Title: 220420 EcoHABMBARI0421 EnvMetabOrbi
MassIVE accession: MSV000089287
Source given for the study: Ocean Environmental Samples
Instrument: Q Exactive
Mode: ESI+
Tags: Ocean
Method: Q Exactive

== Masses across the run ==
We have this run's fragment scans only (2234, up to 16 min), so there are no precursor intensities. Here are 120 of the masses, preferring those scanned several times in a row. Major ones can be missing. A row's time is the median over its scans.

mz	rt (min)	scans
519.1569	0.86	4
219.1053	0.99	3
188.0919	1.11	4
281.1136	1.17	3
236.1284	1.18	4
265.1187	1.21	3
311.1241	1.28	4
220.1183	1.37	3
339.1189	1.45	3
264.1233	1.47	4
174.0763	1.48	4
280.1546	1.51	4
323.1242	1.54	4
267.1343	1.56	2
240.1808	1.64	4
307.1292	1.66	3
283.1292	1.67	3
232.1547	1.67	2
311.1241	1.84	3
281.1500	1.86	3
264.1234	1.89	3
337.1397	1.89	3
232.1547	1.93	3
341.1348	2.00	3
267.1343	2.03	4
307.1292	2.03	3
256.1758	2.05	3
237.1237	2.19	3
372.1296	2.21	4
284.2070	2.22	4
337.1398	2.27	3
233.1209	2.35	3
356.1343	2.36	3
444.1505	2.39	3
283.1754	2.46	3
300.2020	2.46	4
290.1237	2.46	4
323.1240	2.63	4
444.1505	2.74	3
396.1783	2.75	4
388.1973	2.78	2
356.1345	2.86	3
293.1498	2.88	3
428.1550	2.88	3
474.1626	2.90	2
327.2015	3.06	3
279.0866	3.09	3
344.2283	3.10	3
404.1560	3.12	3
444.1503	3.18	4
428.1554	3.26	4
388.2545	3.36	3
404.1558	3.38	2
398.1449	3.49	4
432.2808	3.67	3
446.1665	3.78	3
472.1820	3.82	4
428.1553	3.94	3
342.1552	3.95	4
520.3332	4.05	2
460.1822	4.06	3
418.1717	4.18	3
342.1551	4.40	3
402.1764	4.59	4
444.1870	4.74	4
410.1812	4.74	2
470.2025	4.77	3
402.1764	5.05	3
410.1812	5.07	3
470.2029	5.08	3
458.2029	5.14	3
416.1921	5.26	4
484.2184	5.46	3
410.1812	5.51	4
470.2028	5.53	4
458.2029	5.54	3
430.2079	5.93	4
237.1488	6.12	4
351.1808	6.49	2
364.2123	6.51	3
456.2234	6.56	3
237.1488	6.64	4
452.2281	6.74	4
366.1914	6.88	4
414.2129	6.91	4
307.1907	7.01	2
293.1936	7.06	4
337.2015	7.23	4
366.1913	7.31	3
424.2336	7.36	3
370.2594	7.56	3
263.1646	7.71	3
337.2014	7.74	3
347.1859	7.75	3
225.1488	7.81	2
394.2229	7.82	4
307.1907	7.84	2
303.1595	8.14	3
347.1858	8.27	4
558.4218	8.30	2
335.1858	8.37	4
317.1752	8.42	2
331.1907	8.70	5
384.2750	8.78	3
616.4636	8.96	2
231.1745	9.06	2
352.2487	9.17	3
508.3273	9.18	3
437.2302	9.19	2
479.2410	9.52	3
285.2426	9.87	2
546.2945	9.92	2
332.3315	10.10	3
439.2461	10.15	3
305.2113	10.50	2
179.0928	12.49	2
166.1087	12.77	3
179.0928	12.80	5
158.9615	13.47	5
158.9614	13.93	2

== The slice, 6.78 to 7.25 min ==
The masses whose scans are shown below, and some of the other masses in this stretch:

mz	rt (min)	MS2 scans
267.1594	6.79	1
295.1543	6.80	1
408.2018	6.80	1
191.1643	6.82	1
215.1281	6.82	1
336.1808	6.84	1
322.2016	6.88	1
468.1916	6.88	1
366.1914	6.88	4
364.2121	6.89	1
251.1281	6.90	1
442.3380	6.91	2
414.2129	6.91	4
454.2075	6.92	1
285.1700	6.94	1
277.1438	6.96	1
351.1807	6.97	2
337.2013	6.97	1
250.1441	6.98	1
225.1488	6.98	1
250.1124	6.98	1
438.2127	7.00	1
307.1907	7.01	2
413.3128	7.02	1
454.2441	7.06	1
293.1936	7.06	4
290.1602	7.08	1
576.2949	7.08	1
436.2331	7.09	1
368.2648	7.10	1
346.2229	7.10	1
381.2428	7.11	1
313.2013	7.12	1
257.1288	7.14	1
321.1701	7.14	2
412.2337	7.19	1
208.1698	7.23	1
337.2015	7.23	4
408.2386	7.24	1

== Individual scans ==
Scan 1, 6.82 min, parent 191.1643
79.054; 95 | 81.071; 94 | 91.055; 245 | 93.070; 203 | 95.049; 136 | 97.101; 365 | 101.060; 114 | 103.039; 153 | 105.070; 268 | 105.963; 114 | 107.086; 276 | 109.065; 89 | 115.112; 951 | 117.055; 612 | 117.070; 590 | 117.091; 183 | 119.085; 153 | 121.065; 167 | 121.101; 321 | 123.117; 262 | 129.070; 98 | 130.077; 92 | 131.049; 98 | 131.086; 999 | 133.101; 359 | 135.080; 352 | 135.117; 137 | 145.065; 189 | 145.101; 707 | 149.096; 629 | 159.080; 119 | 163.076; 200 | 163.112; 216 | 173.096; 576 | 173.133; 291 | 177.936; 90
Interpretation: C10H23O3+; most likely C10H22O3 as [M+H]+. No structure assigned.

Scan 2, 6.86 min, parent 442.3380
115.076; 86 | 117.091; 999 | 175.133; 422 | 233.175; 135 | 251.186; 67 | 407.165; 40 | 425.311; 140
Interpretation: Likely PPG (7), CC(O)COC(C)COC(C)COC(C)COC(C)COC(C)COC(C)CO (C21H44O8, [M+NH4]+). Likely class: Organooxygen compounds.
Possible structures for C21H44O8 [M+NH4]+ (probability):
  PPG (7), CC(O)COC(C)COC(C)COC(C)COC(C)COC(C)COC(C)CO 0.74
  CC(O)COCC(C)OCC(C)OCC(C)OCC(C)OCC(C)OCC(C)O 0.04
  something else 0.22
Fragment ions:
  m/z 115.076 C6H11O2+
  m/z 117.091 C6H13O2+
  m/z 175.133 C9H19O3+
  m/z 233.175 C12H25O4+
  m/z 251.186 C12H27O5+
  m/z 425.311 C21H45O8+ loss of NH3

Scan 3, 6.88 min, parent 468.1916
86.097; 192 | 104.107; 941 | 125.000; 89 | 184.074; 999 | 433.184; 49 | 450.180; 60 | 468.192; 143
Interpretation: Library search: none. Tentative formulas, best first: C19H36NO8P2+, score 0.73; C24H32NNaO5P+, score 0.10. If right, neutral C19H35NO8P2, [M+H]+. Assuming C19H36NO8P2+: fragments: 450.180 C19H34NO7P2+, 184.074 C5H15NO4P+, 125.000 C2H6O4P+, 104.107 C5H14NO+, 86.097 C5H12N+.

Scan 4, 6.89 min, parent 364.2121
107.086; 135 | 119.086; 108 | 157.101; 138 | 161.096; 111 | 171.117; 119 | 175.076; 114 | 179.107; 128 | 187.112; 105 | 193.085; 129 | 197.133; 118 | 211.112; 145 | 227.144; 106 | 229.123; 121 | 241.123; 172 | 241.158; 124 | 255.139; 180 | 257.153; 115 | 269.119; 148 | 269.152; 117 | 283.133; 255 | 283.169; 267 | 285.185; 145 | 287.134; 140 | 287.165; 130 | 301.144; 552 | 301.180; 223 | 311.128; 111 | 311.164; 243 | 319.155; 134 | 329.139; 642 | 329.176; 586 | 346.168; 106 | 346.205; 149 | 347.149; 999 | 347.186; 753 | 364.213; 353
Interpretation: C20H30NO5+; most likely C20H26O5 as [M+NH4]+. No structure assigned.
Fragment ions:
  m/z 107.086 C8H11+
  m/z 119.086 C9H11+
  m/z 157.101 C12H13+
  m/z 161.096 C11H13O+
  m/z 171.117 C13H15+
  m/z 175.076 C11H11O2+
  m/z 179.107 C11H15O2+
  m/z 187.112 C13H15O+
  m/z 193.085 C11H13O3+
  m/z 197.133 C15H17+
  m/z 227.144 C16H19O+
  m/z 229.123 C15H17O2+
  m/z 241.158 C17H21O+
  m/z 255.139 C17H19O2+
  m/z 257.153 C17H21O2+
  m/z 283.133 C18H19O3+
  m/z 283.169 C19H23O2+
  m/z 285.185 C19H25O2+ loss of CH5NO3
  m/z 287.165 C18H23O3+ loss of C2H7NO2
  m/z 301.144 C18H21O4+
  m/z 301.180 C19H25O3+ loss of CH5NO2
  m/z 311.164 C20H23O3+ loss of 2 H2O + NH3
  m/z 319.155 C18H23O5+ loss of C2H7N
  m/z 329.176 C20H25O4+ loss of H2O + NH3
  m/z 347.186 C20H27O5+ loss of NH3
  m/z 364.213 C20H30NO5+ (precursor)

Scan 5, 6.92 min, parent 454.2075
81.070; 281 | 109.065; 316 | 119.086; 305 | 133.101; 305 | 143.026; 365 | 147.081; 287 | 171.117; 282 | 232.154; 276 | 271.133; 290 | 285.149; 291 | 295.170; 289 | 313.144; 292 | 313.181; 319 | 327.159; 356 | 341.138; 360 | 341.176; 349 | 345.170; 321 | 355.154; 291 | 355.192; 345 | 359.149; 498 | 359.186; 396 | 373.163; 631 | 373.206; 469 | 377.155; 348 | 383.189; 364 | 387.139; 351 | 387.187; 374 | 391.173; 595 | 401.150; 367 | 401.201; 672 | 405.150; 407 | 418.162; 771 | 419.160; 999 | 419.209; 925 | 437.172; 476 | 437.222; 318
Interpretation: Composition C22H32NO9+; not identified further.
Fragment ions:
  m/z 81.070 C6H9+
  m/z 109.065 C7H9O+
  m/z 119.086 C9H11+
  m/z 133.101 C10H13+
  m/z 147.081 C10H11O+
  m/z 171.117 C13H15+
  m/z 232.154 C11H22NO4+
  m/z 271.133 C17H19O3+
  m/z 285.149 C18H21O3+
  m/z 295.170 C20H23O2+
  m/z 313.144 C19H21O4+
  m/z 313.181 C20H25O3+
  m/z 327.159 C20H23O4+
  m/z 341.138 C20H21O5+
  m/z 341.176 C21H25O4+
  m/z 345.170 C20H25O5+
  m/z 355.154 C21H23O5+
  m/z 359.149 C20H23O6+
  m/z 359.186 C21H27O5+ loss of CH5NO4
  m/z 418.162 C22H26O8+•

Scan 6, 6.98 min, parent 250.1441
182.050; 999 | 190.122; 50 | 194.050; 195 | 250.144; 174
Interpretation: Composition C14H20NO3+; not identified further. A better scan would help confirm this. Some main peaks are unassigned, so the spectrum may be mixed.

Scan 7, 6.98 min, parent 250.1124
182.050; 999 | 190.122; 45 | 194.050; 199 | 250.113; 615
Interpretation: [M+H]+ of C11H15N5S; best candidate, uncertain: N-(3-methylbut-2-enyl)-2-methylsulfanyl-7H-purin-6-amine, CSc1nc(NCC=C(C)C)c2[nH]cnc2n1.
Possible structures for C11H15N5S [M+H]+ (probability):
  N-(3-methylbut-2-enyl)-2-methylsulfanyl-7H-purin-6-amine, CSc1nc(NCC=C(C)C)c2[nH]cnc2n1 0.60
  something else 0.40
Fragment ions:
  m/z 182.050 C6H8N5S+ loss of C5H8
  m/z 194.050 C7H8N5S+ loss of C4H8
  m/z 250.113 C11H16N5S+ (precursor)

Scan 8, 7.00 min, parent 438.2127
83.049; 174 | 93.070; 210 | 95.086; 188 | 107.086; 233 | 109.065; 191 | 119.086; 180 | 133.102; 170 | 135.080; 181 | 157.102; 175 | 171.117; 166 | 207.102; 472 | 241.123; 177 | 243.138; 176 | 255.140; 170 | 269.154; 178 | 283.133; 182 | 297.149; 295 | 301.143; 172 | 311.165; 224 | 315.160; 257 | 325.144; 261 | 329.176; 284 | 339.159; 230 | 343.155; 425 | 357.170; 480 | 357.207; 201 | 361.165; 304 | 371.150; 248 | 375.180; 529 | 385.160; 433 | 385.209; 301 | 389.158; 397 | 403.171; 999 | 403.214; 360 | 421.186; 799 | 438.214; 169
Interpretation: Composition C22H32NO8+; not identified further.
Fragment ions:
  m/z 83.049 C5H7O+
  m/z 93.070 C7H9+
  m/z 95.086 C7H11+
  m/z 107.086 C8H11+
  m/z 109.065 C7H9O+
  m/z 119.086 C9H11+
  m/z 133.102 C10H13+
  m/z 135.080 C9H11O+
  m/z 157.102 C12H13+
  m/z 171.117 C13H15+
  m/z 207.102 C12H15O3+
  m/z 241.123 C16H17O2+
  m/z 243.138 C16H19O2+
  m/z 269.154 C18H21O2+
  m/z 297.149 C19H21O3+
  m/z 301.143 C18H21O4+
  m/z 311.165 C20H23O3+
  m/z 315.160 C19H23O4+
  m/z 325.144 C20H21O4+
  m/z 329.176 C20H25O4+
  m/z 339.159 C21H23O4+
  m/z 343.155 C20H23O5+
  m/z 357.170 C21H25O5+
  m/z 361.165 C20H25O6+ loss of C2H7NO2
  m/z 371.150 C21H23O6+
  m/z 375.180 C21H27O6+ loss of CH5NO2
  m/z 385.209 C19H31NO7+•
  m/z 421.186 C22H29O8+ loss of NH3
  m/z 438.214 C22H32NO8+ (precursor)

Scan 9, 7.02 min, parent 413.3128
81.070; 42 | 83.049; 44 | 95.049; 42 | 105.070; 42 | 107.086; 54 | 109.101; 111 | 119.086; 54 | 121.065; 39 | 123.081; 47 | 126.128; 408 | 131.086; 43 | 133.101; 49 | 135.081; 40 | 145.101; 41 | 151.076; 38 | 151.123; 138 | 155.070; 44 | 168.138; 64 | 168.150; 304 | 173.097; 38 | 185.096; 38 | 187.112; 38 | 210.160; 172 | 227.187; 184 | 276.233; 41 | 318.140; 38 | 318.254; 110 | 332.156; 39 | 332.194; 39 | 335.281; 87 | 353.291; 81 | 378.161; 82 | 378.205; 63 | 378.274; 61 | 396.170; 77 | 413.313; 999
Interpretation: Ion formula probably C21H41N4O4+.
Fragment ions:
  m/z 81.070 C6H9+
  m/z 83.049 C5H7O+
  m/z 95.049 C6H7O+
  m/z 105.070 C8H9+
  m/z 107.086 C8H11+
  m/z 109.101 C8H13+
  m/z 119.086 C9H11+
  m/z 121.065 C8H9O+
  m/z 123.081 C8H11O+
  m/z 126.128 C8H16N+
  m/z 131.086 C10H11+
  m/z 133.101 C10H13+
  m/z 135.081 C9H11O+
  m/z 145.101 C11H13+
  m/z 151.076 C9H11O2+
  m/z 151.123 C9H15N2+
  m/z 155.070 C8H11O3+
  m/z 168.138 C10H18NO+
  m/z 168.150 C9H18N3+
  m/z 173.097 C12H13O+
  m/z 185.096 C13H13O+
  m/z 187.112 C13H15O+
  m/z 210.160 C11H20N3O+
  m/z 227.187 C11H23N4O+
  m/z 276.233 C18H30NO+
  m/z 318.254 C19H32N3O+
  m/z 335.281 C19H35N4O+ loss of C2H6O3
  m/z 353.291 C19H37N4O2+ loss of C2H4O2
  m/z 413.313 C21H41N4O4+ (precursor)

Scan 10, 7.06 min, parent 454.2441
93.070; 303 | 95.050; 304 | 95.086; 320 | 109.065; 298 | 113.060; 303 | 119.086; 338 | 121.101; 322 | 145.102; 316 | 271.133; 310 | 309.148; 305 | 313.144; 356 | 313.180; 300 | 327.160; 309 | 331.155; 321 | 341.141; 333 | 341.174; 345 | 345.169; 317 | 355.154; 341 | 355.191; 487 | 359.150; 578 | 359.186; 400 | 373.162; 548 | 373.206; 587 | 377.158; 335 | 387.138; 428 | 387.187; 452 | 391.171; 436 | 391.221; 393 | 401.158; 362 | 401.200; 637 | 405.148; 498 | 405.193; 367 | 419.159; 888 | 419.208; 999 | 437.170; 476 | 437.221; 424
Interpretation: Composition C23H36NO8+; not identified further. A better scan would help confirm this.
Fragment ions:
  m/z 93.070 C7H9+
  m/z 95.050 C6H7O+
  m/z 95.086 C7H11+
  m/z 109.065 C7H9O+
  m/z 113.060 C6H9O2+
  m/z 119.086 C9H11+
  m/z 121.101 C9H13+
  m/z 145.102 C11H13+
  m/z 309.148 C20H21O3+
  m/z 313.180 C20H25O3+
  m/z 327.160 C20H23O4+
  m/z 345.169 C20H25O5+
  m/z 355.154 C21H23O5+
  m/z 355.191 C22H27O4+
  m/z 359.150 C20H23O6+
  m/z 359.186 C21H27O5+
  m/z 419.208 C23H31O7+ loss of H2O + NH3

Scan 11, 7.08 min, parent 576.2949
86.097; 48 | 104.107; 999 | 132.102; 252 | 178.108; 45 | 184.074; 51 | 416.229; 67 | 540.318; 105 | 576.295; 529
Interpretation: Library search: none. No confident formula. Mass differences fit HCl to 540.318. By mass alone: 132.102 C6H14NO2+, 104.107 C5H14NO+. Commonly read as 104.107 (choline), though other structures fit.

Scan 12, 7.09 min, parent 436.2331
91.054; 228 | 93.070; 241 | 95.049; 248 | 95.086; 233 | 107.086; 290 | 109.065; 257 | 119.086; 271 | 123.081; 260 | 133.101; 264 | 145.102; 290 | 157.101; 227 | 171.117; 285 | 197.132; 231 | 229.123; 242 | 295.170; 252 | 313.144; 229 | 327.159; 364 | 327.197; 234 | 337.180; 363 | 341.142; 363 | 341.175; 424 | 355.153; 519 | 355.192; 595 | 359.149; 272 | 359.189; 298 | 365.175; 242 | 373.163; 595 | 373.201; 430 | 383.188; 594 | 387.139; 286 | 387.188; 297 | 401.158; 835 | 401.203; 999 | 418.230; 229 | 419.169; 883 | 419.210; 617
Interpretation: C23H34NO7+; most likely C23H30O7 as [M+NH4]+. No structure assigned.
Fragment ions:
  m/z 91.054 C7H7+
  m/z 93.070 C7H9+
  m/z 95.049 C6H7O+
  m/z 95.086 C7H11+
  m/z 107.086 C8H11+
  m/z 109.065 C7H9O+
  m/z 119.086 C9H11+
  m/z 123.081 C8H11O+
  m/z 133.101 C10H13+
  m/z 145.102 C11H13+
  m/z 157.101 C12H13+
  m/z 171.117 C13H15+
  m/z 197.132 C15H17+
  m/z 229.123 C15H17O2+
  m/z 295.170 C20H23O2+
  m/z 327.159 C20H23O4+
  m/z 337.180 C22H25O3+
  m/z 341.175 C21H25O4+
  m/z 355.153 C21H23O5+
  m/z 355.192 C22H27O4+
  m/z 359.149 C20H23O6+
  m/z 365.175 C23H25O4+
  m/z 373.201 C22H29O5+ loss of CH5NO2

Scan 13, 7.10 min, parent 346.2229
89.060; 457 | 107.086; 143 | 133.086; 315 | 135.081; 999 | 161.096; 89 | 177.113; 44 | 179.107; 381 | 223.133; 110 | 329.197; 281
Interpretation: [M+NH4]+ of C17H28O6; a weak lead is Cc1ccc(OCCOCCOCCOCCOCCO)cc1 or something close to it.
Possible structures for C17H28O6 [M+NH4]+ (probability):
  Cc1ccc(OCCOCCOCCOCCOCCO)cc1 0.33
  Cc1cccc(OCCOCCOCCOCCOCCO)c1 (in silico) 0.04
  Cc1ccccc1OCCOCCOCCOCCOCCO (in silico) 0.03
  something else 0.60
Fragment ions:
  m/z 89.060 C4H9O2+
  m/z 107.086 C8H11+
  m/z 133.086 C6H13O3+
  m/z 135.081 C9H11O+
  m/z 161.096 C11H13O+
  m/z 177.113 C8H17O4+
  m/z 179.107 C11H15O2+
  m/z 329.197 C17H29O6+ loss of NH3

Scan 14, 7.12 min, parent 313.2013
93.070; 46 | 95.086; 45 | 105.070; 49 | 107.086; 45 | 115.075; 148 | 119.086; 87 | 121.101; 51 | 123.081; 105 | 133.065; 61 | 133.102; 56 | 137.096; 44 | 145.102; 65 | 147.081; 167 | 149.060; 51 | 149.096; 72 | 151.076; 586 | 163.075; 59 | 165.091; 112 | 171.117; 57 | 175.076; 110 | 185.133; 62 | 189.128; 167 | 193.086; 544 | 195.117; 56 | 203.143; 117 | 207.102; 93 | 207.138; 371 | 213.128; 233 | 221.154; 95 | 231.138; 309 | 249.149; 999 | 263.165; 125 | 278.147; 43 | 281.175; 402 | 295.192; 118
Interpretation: C17H29O5+; most likely C17H28O5 as [M+H]+. No structure assigned.
Possible structures for C17H28O5 [M+H]+ (probability):
  Arteether, CCOC1OC2OC3(C)CCC4C(C)CCC(C1C)C24OO3 0.11
  methyl 9-(2-methoxy-3,4-dimethyl-5-oxofuran-2-yl)nonanoate, COC(=O)CCCCCCCCC1(OC)OC(=O)C(C)=C1C 0.10
  something else 0.79
Fragment ions:
  m/z 93.070 C7H9+
  m/z 95.086 C7H11+
  m/z 105.070 C8H9+
  m/z 107.086 C8H11+
  m/z 115.075 C6H11O2+
  m/z 119.086 C9H11+
  m/z 121.101 C9H13+
  m/z 123.081 C8H11O+
  m/z 133.065 C9H9O+
  m/z 133.102 C10H13+
  m/z 137.096 C9H13O+
  m/z 145.102 C11H13+
  m/z 147.081 C10H11O+
  m/z 149.060 C9H9O2+
  m/z 149.096 C10H13O+
  m/z 151.076 C9H11O2+
  m/z 163.075 C10H11O2+
  m/z 165.091 C10H13O2+
  m/z 171.117 C13H15+
  m/z 185.133 C14H17+
  m/z 195.117 C15H15+
  m/z 203.143 C14H19O+
  m/z 207.138 C13H19O2+
  m/z 213.128 C15H17O+
  m/z 221.154 C14H21O2+ loss of C3H8O3
  m/z 231.138 C15H19O2+
  m/z 249.149 C15H21O3+
  m/z 263.165 C16H23O3+
  m/z 281.175 C16H25O4+ loss of CH4O
  m/z 295.192 C17H27O4+ loss of H2O

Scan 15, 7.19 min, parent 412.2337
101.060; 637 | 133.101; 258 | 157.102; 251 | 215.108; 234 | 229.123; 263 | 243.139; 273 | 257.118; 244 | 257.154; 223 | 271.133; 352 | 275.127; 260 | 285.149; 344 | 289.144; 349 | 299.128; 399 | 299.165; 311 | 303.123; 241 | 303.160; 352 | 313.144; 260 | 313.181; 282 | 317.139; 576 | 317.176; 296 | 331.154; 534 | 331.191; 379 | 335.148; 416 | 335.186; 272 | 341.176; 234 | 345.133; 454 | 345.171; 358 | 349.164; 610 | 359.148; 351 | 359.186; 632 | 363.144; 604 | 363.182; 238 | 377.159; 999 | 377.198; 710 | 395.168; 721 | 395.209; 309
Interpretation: Composition C21H34NO7+; not identified further.
Fragment ions:
  m/z 101.060 C5H9O2+
  m/z 133.101 C10H13+
  m/z 157.102 C12H13+
  m/z 215.108 C14H15O2+
  m/z 285.149 C18H21O3+
  m/z 299.128 C18H19O4+
  m/z 299.165 C19H23O3+
  m/z 303.160 C18H23O4+
  m/z 313.144 C19H21O4+
  m/z 313.181 C20H25O3+
  m/z 317.139 C18H21O5+
  m/z 317.176 C19H25O4+
  m/z 331.154 C19H23O5+
  m/z 331.191 C20H27O4+
  m/z 335.148 C18H23O6+
  m/z 335.186 C19H27O5+ loss of C2H7NO2
  m/z 341.176 C21H25O4+
  m/z 345.171 C20H25O5+
  m/z 349.164 C19H25O6+
  m/z 359.186 C21H27O5+ loss of 2 H2O + NH3
  m/z 377.198 C21H29O6+ loss of H2O + NH3

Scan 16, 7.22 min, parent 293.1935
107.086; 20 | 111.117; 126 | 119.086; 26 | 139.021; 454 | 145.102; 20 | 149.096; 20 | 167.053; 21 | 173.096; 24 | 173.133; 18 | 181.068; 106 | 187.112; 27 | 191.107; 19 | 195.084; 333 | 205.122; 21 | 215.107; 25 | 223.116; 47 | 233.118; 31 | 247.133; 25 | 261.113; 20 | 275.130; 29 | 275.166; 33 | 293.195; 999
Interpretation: Composition C18H29OS+; not identified further. A better scan would help confirm this.
Fragment ions:
  m/z 107.086 C8H11+
  m/z 111.117 C8H15+
  m/z 119.086 C9H11+
  m/z 139.021 C7H7OS+
  m/z 145.102 C11H13+
  m/z 149.096 C10H13O+
  m/z 167.053 C9H11OS+
  m/z 173.096 C12H13O+
  m/z 173.133 C13H17+
  m/z 181.068 C10H13OS+
  m/z 187.112 C13H15O+
  m/z 195.084 C11H15OS+ loss of C7H14
  m/z 223.116 C13H19OS+ loss of C5H10
  m/z 293.195 C18H29OS+ (precursor)

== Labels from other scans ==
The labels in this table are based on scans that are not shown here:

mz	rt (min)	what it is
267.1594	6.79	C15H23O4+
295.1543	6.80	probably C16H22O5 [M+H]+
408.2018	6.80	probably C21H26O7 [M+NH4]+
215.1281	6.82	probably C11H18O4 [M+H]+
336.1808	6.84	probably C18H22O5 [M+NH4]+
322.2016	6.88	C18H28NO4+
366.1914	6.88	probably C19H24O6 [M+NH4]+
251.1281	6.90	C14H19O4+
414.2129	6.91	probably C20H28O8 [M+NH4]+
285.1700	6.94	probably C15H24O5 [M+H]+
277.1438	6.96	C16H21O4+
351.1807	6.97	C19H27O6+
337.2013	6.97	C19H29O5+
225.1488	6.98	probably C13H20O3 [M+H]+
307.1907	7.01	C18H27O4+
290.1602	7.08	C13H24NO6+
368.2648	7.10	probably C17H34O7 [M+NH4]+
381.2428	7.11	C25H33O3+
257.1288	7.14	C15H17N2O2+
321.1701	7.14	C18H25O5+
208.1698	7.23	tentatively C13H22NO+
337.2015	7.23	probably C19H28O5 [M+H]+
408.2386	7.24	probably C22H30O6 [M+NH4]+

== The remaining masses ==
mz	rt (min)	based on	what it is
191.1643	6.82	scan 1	probably C10H22O3 [M+H]+
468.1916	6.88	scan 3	unassigned
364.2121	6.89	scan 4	probably C20H26O5 [M+NH4]+
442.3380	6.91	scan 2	likely PPG (7), C21H44O8 [M+NH4]+, usually a lab contaminant
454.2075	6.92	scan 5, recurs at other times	C22H32NO9+ (perhaps background, or a peak's tail)
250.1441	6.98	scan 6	probably C14H20NO3+ (the spectrum may be mixed)
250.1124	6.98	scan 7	tentatively N-(3-methylbut-2-enyl)-2-methylsulfanyl-7H-purin-6-amine, C11H15N5S [M+H]+
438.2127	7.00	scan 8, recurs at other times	C22H32NO8+ (perhaps background, or a peak's tail)
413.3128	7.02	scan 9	tentatively C21H41N4O4+
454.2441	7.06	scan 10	probably C23H36NO8+
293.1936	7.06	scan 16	probably C18H29OS+
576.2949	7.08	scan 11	unassigned
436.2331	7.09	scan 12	probably C23H30O7 [M+NH4]+
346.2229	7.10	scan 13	tentatively Cc1ccc(OCCOCCOCCOCCOCCO)cc1 or an isomer, C17H28O6 [M+NH4]+, usually a lab contaminant
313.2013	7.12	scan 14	probably C17H28O5 [M+H]+
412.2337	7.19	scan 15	C21H34NO7+